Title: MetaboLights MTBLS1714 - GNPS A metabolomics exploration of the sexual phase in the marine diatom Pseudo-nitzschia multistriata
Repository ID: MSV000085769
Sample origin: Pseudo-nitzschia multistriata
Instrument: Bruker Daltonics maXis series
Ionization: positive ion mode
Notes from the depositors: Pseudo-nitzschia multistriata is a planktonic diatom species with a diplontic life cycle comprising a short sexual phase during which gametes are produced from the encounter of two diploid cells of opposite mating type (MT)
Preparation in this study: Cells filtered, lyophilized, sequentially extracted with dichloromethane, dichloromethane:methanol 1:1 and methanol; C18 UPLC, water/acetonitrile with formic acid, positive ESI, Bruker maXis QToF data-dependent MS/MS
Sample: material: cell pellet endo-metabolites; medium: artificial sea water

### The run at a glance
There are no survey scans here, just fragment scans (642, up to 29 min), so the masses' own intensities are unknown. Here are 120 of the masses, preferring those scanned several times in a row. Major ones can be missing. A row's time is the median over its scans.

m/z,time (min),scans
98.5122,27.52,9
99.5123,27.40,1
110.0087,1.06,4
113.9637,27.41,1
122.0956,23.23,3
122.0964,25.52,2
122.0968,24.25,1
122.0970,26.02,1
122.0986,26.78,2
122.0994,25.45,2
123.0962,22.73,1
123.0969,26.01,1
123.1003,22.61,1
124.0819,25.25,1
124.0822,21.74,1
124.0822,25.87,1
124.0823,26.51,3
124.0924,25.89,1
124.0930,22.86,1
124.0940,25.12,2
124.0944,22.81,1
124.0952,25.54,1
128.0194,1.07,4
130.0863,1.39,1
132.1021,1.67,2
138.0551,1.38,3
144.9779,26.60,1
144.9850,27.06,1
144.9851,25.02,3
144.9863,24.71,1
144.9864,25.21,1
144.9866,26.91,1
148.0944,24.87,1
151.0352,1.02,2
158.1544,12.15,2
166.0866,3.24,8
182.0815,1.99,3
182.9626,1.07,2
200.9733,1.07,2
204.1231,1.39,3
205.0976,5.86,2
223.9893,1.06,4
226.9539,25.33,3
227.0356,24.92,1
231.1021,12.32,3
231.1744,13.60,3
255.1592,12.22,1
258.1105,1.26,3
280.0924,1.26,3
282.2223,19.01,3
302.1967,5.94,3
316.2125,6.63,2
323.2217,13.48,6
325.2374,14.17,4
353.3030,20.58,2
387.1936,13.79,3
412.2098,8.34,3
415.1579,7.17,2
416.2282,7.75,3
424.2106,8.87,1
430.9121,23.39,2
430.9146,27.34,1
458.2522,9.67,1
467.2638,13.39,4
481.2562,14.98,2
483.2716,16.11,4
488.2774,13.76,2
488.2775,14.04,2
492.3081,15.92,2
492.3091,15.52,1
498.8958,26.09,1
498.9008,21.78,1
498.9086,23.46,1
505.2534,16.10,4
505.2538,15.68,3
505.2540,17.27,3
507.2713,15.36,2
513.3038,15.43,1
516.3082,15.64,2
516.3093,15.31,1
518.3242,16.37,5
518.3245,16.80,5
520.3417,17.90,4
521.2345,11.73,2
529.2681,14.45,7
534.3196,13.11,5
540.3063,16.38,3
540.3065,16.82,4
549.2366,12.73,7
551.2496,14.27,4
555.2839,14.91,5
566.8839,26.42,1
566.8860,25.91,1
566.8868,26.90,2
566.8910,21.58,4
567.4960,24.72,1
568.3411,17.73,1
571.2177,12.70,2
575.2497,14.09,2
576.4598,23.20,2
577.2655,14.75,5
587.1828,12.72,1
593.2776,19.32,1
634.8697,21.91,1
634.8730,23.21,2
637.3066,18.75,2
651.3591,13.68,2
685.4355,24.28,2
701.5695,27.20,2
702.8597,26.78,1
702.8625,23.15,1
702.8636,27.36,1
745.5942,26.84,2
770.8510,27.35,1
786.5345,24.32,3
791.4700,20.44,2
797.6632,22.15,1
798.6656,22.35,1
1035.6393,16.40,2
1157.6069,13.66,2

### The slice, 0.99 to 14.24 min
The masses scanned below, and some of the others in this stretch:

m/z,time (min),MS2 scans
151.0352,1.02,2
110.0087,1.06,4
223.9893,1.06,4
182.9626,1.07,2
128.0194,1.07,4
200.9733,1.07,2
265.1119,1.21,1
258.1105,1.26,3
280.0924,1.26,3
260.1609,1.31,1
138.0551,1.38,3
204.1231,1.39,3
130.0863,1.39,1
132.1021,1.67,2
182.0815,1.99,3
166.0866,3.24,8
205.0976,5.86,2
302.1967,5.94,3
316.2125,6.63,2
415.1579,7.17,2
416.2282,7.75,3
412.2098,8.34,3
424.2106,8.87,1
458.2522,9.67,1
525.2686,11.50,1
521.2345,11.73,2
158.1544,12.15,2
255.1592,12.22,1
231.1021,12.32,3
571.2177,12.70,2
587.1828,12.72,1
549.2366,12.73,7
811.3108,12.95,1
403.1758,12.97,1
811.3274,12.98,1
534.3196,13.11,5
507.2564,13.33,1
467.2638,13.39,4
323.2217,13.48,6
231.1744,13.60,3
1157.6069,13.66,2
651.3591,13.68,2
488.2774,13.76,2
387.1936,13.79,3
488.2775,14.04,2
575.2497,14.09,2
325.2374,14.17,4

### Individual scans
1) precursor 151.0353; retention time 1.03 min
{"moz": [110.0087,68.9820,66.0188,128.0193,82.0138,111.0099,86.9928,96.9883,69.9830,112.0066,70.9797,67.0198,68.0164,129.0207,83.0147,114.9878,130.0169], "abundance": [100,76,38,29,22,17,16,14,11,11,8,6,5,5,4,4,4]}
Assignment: Likely magnesium adduct ion: MgC5H7N2O2+. (p = 0.53)

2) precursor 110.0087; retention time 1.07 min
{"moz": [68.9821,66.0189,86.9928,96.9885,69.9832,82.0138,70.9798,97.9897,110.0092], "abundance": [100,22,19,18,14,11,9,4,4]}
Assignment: Likely magnesium adduct ion: MgC3H4NO2+. (p = 0.73)

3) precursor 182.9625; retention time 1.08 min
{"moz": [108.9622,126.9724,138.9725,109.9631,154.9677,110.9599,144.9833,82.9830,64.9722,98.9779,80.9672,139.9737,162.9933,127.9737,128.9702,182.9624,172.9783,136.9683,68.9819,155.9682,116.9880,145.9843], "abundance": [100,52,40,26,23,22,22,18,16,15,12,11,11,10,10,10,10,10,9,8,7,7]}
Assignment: Likely inorganic or metal-containing ion. (p = 0.80)

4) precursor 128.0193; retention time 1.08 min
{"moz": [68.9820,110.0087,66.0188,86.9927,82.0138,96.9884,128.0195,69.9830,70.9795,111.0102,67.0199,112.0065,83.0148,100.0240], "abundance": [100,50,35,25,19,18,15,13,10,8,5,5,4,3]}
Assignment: Likely magnesium adduct ion: MgC3H6NO3+. (p = 0.56)

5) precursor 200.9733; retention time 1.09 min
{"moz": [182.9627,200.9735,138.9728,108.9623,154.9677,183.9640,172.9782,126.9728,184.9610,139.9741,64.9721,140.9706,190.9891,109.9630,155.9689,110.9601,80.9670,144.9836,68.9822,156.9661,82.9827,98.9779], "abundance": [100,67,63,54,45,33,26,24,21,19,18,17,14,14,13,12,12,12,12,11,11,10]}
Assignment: Likely inorganic or metal-containing ion. (p = 0.80)

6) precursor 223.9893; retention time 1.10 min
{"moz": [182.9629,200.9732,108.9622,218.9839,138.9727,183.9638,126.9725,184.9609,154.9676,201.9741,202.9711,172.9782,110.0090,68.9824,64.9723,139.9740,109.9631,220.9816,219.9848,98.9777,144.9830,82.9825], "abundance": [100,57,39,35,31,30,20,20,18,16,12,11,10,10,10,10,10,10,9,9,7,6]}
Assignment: Likely inorganic or metal-containing ion. (p = 0.80)

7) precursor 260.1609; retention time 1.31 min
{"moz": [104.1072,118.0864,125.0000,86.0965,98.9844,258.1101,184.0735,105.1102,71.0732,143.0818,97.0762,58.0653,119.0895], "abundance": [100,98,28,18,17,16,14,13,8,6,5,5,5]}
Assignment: Ranked ion formulas (unconfirmed): C11H22N3O4+ 0.26. Low-mass fragments fit 143.0818 C6H11N2O2+, 118.0864 C5H12NO2+, 104.1072 C5H14NO+, 97.0762 C5H9N2+, 86.0965 C5H12N+, 58.0653 C3H8N+.

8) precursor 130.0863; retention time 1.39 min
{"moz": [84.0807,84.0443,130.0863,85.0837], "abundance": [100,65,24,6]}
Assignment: [M+H]+ of C6H11NO2; best candidate, uncertain: Pipecolic acid, O=C(O)C1CCCCN1. (p = 0.70).
Chance of each structure for C6H11NO2 [M+H]+: Pipecolic acid, O=C(O)C1CCCCN1 0.70 | something else 0.30
Peaks: 84.0443 C4H6NO+ loss of C2H6O | 84.0807 C5H10N+ loss of CH2O2 | 130.0863 precursor

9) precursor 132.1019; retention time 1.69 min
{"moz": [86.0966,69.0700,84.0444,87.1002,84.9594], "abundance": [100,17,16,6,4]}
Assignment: [M+H]+ of C6H13NO2; a weak lead is Leucine, CC(C)CC(N)C(=O)O or something close to it. (p = 0.62). Likely class: Carboxylic acids and derivatives.
Peaks: 69.0700 C5H9+ loss of CH5NO2 | 84.0444 C4H6NO+ | 86.0966 C5H12N+ loss of CH2O2

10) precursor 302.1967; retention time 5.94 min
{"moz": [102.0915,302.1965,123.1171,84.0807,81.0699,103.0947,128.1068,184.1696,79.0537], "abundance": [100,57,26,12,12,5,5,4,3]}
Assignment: [M+H]+ of C15H27NO5; best candidate, uncertain: CC1(C)CC(OC(=O)CCC(=O)O)CC(C)(C)N1CCO. (p = 0.66).
Chance of each structure for C15H27NO5 [M+H]+: CC1(C)CC(OC(=O)CCC(=O)O)CC(C)(C)N1CCO 0.66 | CC1(C)CC(O)CC(C)(C)N1CCOC(=O)CCC(=O)O 0.05 | CCON1C(C)(C)CC(OC(=O)CCC(=O)O)CC1(C)C 0.04 | CC(O)N1C(C)(C)CC(OC(=O)CCC(=O)O)CC1(C)C 0.03 | something else 0.22
Peaks: 81.0699 C6H9+ | 84.0807 C5H10N+ | 102.0915 C5H12NO+ | 123.1171 C9H15+ | 128.1068 C7H14NO+ | 302.1965 precursor

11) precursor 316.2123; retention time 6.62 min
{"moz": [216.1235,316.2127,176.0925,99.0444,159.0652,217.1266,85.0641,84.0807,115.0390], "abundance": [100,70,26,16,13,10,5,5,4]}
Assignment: [M+H]+ of C16H29NO5; best candidate, uncertain: COC(=O)CCC(=O)OCCN1C(C)(C)CC(O)CC1(C)C. (p = 0.64).
Chance of each structure for C16H29NO5 [M+H]+: COC(=O)CCC(=O)OCCN1C(C)(C)CC(O)CC1(C)C 0.64 | C=C(CC(=O)OC)OOCCN1C(C)(C)CC(O)CC1(C)C 0.06 | COC(=O)CCC(=O)OCCN1C(C)(C)CCC(O)C1(C)C 0.03 | something else 0.27
Peaks: 84.0807 C5H10N+ | 85.0641 C5H9O+ | 99.0444 C5H7O2+ | 115.0390 C5H7O3+ | 159.0652 C7H11O4+ | 176.0925 C7H14NO4+ | 216.1235 C10H18NO4+ | 316.2127 precursor

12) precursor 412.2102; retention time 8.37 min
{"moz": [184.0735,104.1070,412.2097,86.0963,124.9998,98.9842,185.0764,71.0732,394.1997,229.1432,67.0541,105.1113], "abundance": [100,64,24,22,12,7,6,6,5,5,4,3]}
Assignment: A weak lead: LPC 9:1;O, C17H34NO8P, [M+H]+. (p = 0.76).
Peaks: 67.0541 C5H7+ | 86.0963 C5H12N+ | 98.9842 H4O4P+ | 104.1070 C5H14NO+ | 124.9998 C2H6O4P+ | 184.0735 C5H15NO4P+ | 229.1432 C12H21O4+ | 394.1997 C17H33NO7P+ loss of H2O | 412.2097 precursor

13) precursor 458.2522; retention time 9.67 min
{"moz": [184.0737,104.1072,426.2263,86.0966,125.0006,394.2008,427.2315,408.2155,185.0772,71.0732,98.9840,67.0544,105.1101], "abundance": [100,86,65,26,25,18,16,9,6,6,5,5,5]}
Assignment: Ion formula probably C19H41NO9P+. (p = 0.51).
Peaks: 67.0544 C5H7+ | 86.0966 C5H12N+ | 98.9840 H4O4P+ | 104.1072 C5H14NO+ | 125.0006 C2H6O4P+ | 184.0737 C5H15NO4P+ | 394.2008 C17H33NO7P+ | 408.2155 C18H35NO7P+ | 426.2263 C18H37NO8P+ loss of CH4O

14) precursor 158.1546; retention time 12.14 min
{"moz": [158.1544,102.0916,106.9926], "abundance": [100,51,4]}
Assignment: Ion C9H20NO+, likely [M+H]+ of C9H19NO; structure open. This scan alone may not settle the call. (p = 0.76).
Peaks: 102.0916 C5H12NO+ loss of C4H8 | 158.1544 precursor

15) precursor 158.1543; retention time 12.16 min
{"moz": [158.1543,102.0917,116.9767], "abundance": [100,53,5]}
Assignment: Ion C9H20NO+, likely [M+H]+ of C9H19NO; structure open. This scan alone may not settle the call. (p = 0.85).
Peaks: 102.0917 C5H12NO+ loss of C4H8 | 158.1543 precursor

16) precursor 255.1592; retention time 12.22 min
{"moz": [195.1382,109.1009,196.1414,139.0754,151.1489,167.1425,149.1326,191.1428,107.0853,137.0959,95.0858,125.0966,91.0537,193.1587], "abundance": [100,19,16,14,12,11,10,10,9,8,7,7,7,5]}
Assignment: Ion C14H23O4+, likely [M+H]+ of C14H22O4; structure open. (p = 0.89).
Peaks: 91.0537 C7H7+ | 95.0858 C7H11+ | 107.0853 C8H11+ | 109.1009 C8H13+ | 125.0966 C8H13O+ | 137.0959 C9H13O+ | 139.0754 C8H11O2+ | 149.1326 C11H17+ | 151.1489 C11H19+ | 167.1425 C11H19O+ loss of C3H4O3 | 191.1428 C13H19O+ loss of CH2O2 + H2O | 193.1587 C13H21O+ loss of CH2O3 | 195.1382 C12H19O2+ loss of C2H4O2

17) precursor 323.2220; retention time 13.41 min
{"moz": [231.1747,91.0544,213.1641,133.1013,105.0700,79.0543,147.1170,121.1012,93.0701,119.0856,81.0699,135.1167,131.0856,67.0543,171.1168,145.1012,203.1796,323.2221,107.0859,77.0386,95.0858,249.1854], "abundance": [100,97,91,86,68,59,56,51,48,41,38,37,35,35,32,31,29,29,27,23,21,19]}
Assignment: Ion formula C19H31O4+; adduct and structure open. (p = 1.00).
Peaks: 67.0543 C5H7+ | 77.0386 C6H5+ | 79.0543 C6H7+ | 81.0699 C6H9+ | 91.0544 C7H7+ | 93.0701 C7H9+ | 95.0858 C7H11+ | 105.0700 C8H9+ | 107.0859 C8H11+ | 119.0856 C9H11+ | 121.1012 C9H13+ | 131.0856 C10H11+ | 133.1013 C10H13+ | 135.1167 C10H15+ | 145.1012 C11H13+ | 147.1170 C11H15+ | 171.1168 C13H15+ | 203.1796 C15H23+ | 213.1641 C16H21+ | 231.1747 C16H23O+ loss of C3H8O3 | 249.1854 C16H25O2+ loss of C3H6O2 | 323.2221 precursor

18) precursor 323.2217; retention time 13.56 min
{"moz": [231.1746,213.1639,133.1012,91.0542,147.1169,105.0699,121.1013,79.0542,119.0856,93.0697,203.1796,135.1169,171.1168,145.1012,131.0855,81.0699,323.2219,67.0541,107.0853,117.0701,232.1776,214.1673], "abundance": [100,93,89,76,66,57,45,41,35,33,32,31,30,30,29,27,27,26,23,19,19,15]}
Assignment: Ion formula C19H31O4+; adduct and structure open. (p = 1.00).
Peaks: 67.0541 C5H7+ | 79.0542 C6H7+ | 81.0699 C6H9+ | 91.0542 C7H7+ | 93.0697 C7H9+ | 105.0699 C8H9+ | 107.0853 C8H11+ | 117.0701 C9H9+ | 119.0856 C9H11+ | 121.1013 C9H13+ | 131.0855 C10H11+ | 133.1012 C10H13+ | 135.1169 C10H15+ | 145.1012 C11H13+ | 147.1169 C11H15+ | 171.1168 C13H15+ | 203.1796 C15H23+ | 213.1639 C16H21+ | 231.1746 C16H23O+ loss of C3H8O3 | 323.2219 precursor

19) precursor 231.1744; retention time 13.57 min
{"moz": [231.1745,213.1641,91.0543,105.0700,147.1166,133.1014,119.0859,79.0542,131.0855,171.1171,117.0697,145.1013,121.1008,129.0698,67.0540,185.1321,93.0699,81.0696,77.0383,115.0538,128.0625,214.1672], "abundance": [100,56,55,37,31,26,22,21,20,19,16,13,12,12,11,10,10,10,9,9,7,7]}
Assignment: Ion formula C16H23O+; adduct and structure open. (p = 1.00).
Peaks: 67.0540 C5H7+ | 77.0383 C6H5+ | 79.0542 C6H7+ | 81.0696 C6H9+ | 91.0543 C7H7+ | 93.0699 C7H9+ | 105.0700 C8H9+ | 115.0538 C9H7+ | 117.0697 C9H9+ | 119.0859 C9H11+ | 121.1008 C9H13+ | 128.0625 C10H8+• | 129.0698 C10H9+ | 131.0855 C10H11+ | 133.1014 C10H13+ loss of C6H10O | 145.1013 C11H13+ loss of C5H10O | 147.1166 C11H15+ loss of C5H8O | 171.1171 C13H15+ loss of C3H8O | 185.1321 C14H17+ loss of C2H6O | 213.1641 C16H21+ loss of H2O | 231.1745 precursor

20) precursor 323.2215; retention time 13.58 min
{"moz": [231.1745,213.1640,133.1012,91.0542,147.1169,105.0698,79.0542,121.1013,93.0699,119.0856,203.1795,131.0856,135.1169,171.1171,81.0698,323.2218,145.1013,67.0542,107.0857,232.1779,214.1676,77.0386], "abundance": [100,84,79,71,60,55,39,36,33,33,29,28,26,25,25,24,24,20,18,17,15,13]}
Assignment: Ion formula C19H31O4+; adduct and structure open. (p = 1.00).
Peaks: 67.0542 C5H7+ | 77.0386 C6H5+ | 79.0542 C6H7+ | 81.0698 C6H9+ | 91.0542 C7H7+ | 93.0699 C7H9+ | 105.0698 C8H9+ | 107.0857 C8H11+ | 119.0856 C9H11+ | 121.1013 C9H13+ | 131.0856 C10H11+ | 133.1012 C10H13+ | 135.1169 C10H15+ | 145.1013 C11H13+ | 147.1169 C11H15+ | 171.1171 C13H15+ | 203.1795 C15H23+ | 213.1640 C16H21+ | 231.1745 C16H23O+ loss of C3H8O3 | 323.2218 precursor

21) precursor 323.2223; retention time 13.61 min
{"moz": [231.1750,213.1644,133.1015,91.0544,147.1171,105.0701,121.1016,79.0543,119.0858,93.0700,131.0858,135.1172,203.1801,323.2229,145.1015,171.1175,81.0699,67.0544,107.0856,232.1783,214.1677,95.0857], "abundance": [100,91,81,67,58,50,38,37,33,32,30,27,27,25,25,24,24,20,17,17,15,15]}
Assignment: Ion formula C19H31O4+; adduct and structure open. (p = 1.00).
Peaks: 67.0544 C5H7+ | 79.0543 C6H7+ | 81.0699 C6H9+ | 91.0544 C7H7+ | 93.0700 C7H9+ | 95.0857 C7H11+ | 105.0701 C8H9+ | 107.0856 C8H11+ | 119.0858 C9H11+ | 121.1016 C9H13+ | 131.0858 C10H11+ | 133.1015 C10H13+ | 135.1172 C10H15+ | 145.1015 C11H13+ | 147.1171 C11H15+ | 171.1175 C13H15+ | 203.1801 C15H23+ | 213.1644 C16H21+ | 231.1750 C16H23O+ loss of C3H8O3 | 323.2229 precursor

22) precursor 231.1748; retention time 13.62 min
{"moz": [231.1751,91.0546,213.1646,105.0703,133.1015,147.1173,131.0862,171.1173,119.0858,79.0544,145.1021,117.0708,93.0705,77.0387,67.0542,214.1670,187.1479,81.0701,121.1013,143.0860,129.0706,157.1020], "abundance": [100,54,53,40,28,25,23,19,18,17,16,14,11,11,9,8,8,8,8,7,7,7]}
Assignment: Ion formula C16H23O+; adduct and structure open. (p = 1.00).
Peaks: 67.0542 C5H7+ | 77.0387 C6H5+ | 79.0544 C6H7+ | 81.0701 C6H9+ | 91.0546 C7H7+ | 93.0705 C7H9+ | 105.0703 C8H9+ | 117.0708 C9H9+ | 119.0858 C9H11+ | 121.1013 C9H13+ | 129.0706 C10H9+ | 131.0862 C10H11+ | 133.1015 C10H13+ loss of C6H10O | 143.0860 C11H11+ loss of C5H12O | 145.1021 C11H13+ loss of C5H10O | 147.1173 C11H15+ loss of C5H8O | 157.1020 C12H13+ loss of C4H10O | 171.1173 C13H15+ loss of C3H8O | 187.1479 C14H19+ loss of C2H4O | 213.1646 C16H21+ loss of H2O | 231.1751 precursor

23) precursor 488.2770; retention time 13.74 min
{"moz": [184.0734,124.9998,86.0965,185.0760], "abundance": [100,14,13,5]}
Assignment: Ion formula C24H43NO7P+; adduct and structure open. (p = 0.99). Likely class: Glycerophospholipids.
Peaks: 86.0965 C5H12N+ | 124.9998 C2H6O4P+ | 184.0734 C5H15NO4P+

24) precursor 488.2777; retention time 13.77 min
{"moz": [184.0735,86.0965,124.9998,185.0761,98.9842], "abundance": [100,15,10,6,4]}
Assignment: Ion formula C24H43NO7P+; adduct and structure open. (p = 0.99).
Peaks: 86.0965 C5H12N+ | 98.9842 H4O4P+ | 124.9998 C2H6O4P+ | 184.0735 C5H15NO4P+

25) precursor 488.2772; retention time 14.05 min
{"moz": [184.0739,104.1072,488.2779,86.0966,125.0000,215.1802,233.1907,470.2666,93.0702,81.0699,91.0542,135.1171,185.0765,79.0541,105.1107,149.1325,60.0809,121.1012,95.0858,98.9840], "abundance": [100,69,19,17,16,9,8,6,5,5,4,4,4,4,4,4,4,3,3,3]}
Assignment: [M+H]+ of LPC 16:4, C24H42NO7P (rule-based lipid annotation).
Peaks: 81.0699 C6H9+ | 86.0966 C5H12N+ | 91.0542 C7H7+ | 93.0702 C7H9+ | 104.1072 C5H14NO+ | 125.0000 C2H6O4P+ | 135.1171 C10H15+ | 184.0739 C5H15NO4P+ | 215.1802 C16H23+ | 233.1907 C16H25O+ | 470.2666 C24H41NO6P+ loss of H2O | 488.2779 precursor

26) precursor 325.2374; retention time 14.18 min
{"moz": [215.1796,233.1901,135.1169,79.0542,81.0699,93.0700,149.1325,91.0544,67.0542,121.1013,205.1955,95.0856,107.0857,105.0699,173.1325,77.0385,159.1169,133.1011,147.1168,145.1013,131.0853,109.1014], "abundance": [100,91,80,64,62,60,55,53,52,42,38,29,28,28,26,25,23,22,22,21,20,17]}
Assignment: Ion formula C19H33O4+; adduct and structure open. May be an in-source fragment. (p = 1.00).
Peaks: 67.0542 C5H7+ | 77.0385 C6H5+ | 79.0542 C6H7+ | 81.0699 C6H9+ | 91.0544 C7H7+ | 93.0700 C7H9+ | 95.0856 C7H11+ | 105.0699 C8H9+ | 107.0857 C8H11+ | 109.1014 C8H13+ | 121.1013 C9H13+ | 131.0853 C10H11+ | 133.1011 C10H13+ | 135.1169 C10H15+ | 145.1013 C11H13+ | 147.1168 C11H15+ | 149.1325 C11H17+ | 159.1169 C12H15+ | 173.1325 C13H17+ | 205.1955 C15H25+ | 215.1796 C16H23+ | 233.1901 C16H25O+ loss of C3H8O3

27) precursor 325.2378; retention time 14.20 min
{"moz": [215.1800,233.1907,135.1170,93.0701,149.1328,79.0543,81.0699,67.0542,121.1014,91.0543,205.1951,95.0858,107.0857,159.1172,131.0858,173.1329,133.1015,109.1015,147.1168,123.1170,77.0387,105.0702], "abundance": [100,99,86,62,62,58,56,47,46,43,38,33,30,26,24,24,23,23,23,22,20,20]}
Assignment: Ion formula C19H33O4+; adduct and structure open. May be an in-source fragment. (p = 1.00).
Peaks: 67.0542 C5H7+ | 77.0387 C6H5+ | 79.0543 C6H7+ | 81.0699 C6H9+ | 91.0543 C7H7+ | 93.0701 C7H9+ | 95.0858 C7H11+ | 105.0702 C8H9+ | 107.0857 C8H11+ | 109.1015 C8H13+ | 121.1014 C9H13+ | 123.1170 C9H15+ | 131.0858 C10H11+ | 133.1015 C10H13+ | 135.1170 C10H15+ | 147.1168 C11H15+ | 149.1328 C11H17+ | 159.1172 C12H15+ | 173.1329 C13H17+ | 205.1951 C15H25+ | 215.1800 C16H23+ | 233.1907 C16H25O+ loss of C3H8O3

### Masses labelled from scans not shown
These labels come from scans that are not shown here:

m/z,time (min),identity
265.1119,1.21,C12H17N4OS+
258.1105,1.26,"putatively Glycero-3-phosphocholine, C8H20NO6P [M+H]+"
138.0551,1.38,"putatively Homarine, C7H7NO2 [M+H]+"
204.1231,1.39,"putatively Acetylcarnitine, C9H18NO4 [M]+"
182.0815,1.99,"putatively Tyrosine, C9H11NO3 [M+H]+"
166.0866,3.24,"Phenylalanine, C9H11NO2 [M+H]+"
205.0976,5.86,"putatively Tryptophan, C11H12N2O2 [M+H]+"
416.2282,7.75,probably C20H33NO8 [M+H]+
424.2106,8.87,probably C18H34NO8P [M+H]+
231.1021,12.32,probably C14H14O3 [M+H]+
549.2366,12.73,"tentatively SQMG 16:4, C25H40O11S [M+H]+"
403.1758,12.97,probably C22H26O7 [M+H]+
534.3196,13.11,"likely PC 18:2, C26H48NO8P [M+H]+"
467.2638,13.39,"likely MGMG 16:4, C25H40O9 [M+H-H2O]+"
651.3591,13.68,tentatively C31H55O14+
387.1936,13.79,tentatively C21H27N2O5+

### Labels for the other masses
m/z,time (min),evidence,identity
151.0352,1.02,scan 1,probably a magnesium adduct ion
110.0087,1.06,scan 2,probably a magnesium adduct ion
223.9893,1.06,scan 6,probably an inorganic or metal-containing ion
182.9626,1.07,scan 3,probably an inorganic or metal-containing ion
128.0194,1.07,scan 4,probably a magnesium adduct ion
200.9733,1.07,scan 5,probably an inorganic or metal-containing ion
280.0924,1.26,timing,probably [M+Na]+ of the molecule that gives 258.1105 (putatively Glycero-3-phosphocholine)
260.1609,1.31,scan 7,unknown
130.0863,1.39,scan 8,"tentatively Pipecolic acid, C6H11NO2 [M+H]+"
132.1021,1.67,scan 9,"tentatively Leucine or an isomer, C6H13NO2 [M+H]+"
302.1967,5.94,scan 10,"tentatively CC1(C)CC(OC(=O)CCC(=O)O)CC(C)(C)N1CCO, C15H27NO5 [M+H]+, usually a lab contaminant"
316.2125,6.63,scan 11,"tentatively COC(=O)CCC(=O)OCCN1C(C)(C)CC(O)CC1(C)C, C16H29NO5 [M+H]+, usually a lab contaminant"
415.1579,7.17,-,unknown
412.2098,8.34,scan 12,"tentatively LPC 9:1;O, C17H34NO8P [M+H]+"
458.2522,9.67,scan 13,tentatively C19H41NO9P+
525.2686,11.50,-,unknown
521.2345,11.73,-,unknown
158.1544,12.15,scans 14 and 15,probably C9H19NO [M+H]+
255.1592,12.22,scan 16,probably C14H22O4 [M+H]+
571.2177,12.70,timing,probably [M+Na]+ of the molecule that gives 549.2366 (tentatively SQMG 16:4)
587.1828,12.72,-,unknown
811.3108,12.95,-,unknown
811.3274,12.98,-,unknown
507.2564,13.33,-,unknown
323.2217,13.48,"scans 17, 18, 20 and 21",C19H31O4+
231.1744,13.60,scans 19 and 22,C16H23O+
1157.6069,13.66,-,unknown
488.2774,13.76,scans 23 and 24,C24H43NO7P+
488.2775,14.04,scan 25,"LPC 16:4, C24H42NO7P [M+H]+"
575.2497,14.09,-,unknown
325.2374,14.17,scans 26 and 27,C19H33O4+

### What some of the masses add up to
- At 1.26 min, 2 masses probably come from one molecule, putatively Glycero-3-phosphocholine (C8H20NO6P): 258.1105 [M+H]+ and 280.0924 [M+Na]+.
- At 12.73 min, 2 masses probably come from one molecule, tentatively SQMG 16:4 (C25H40O11S): 549.2366 [M+H]+ and 571.2177 [M+Na]+.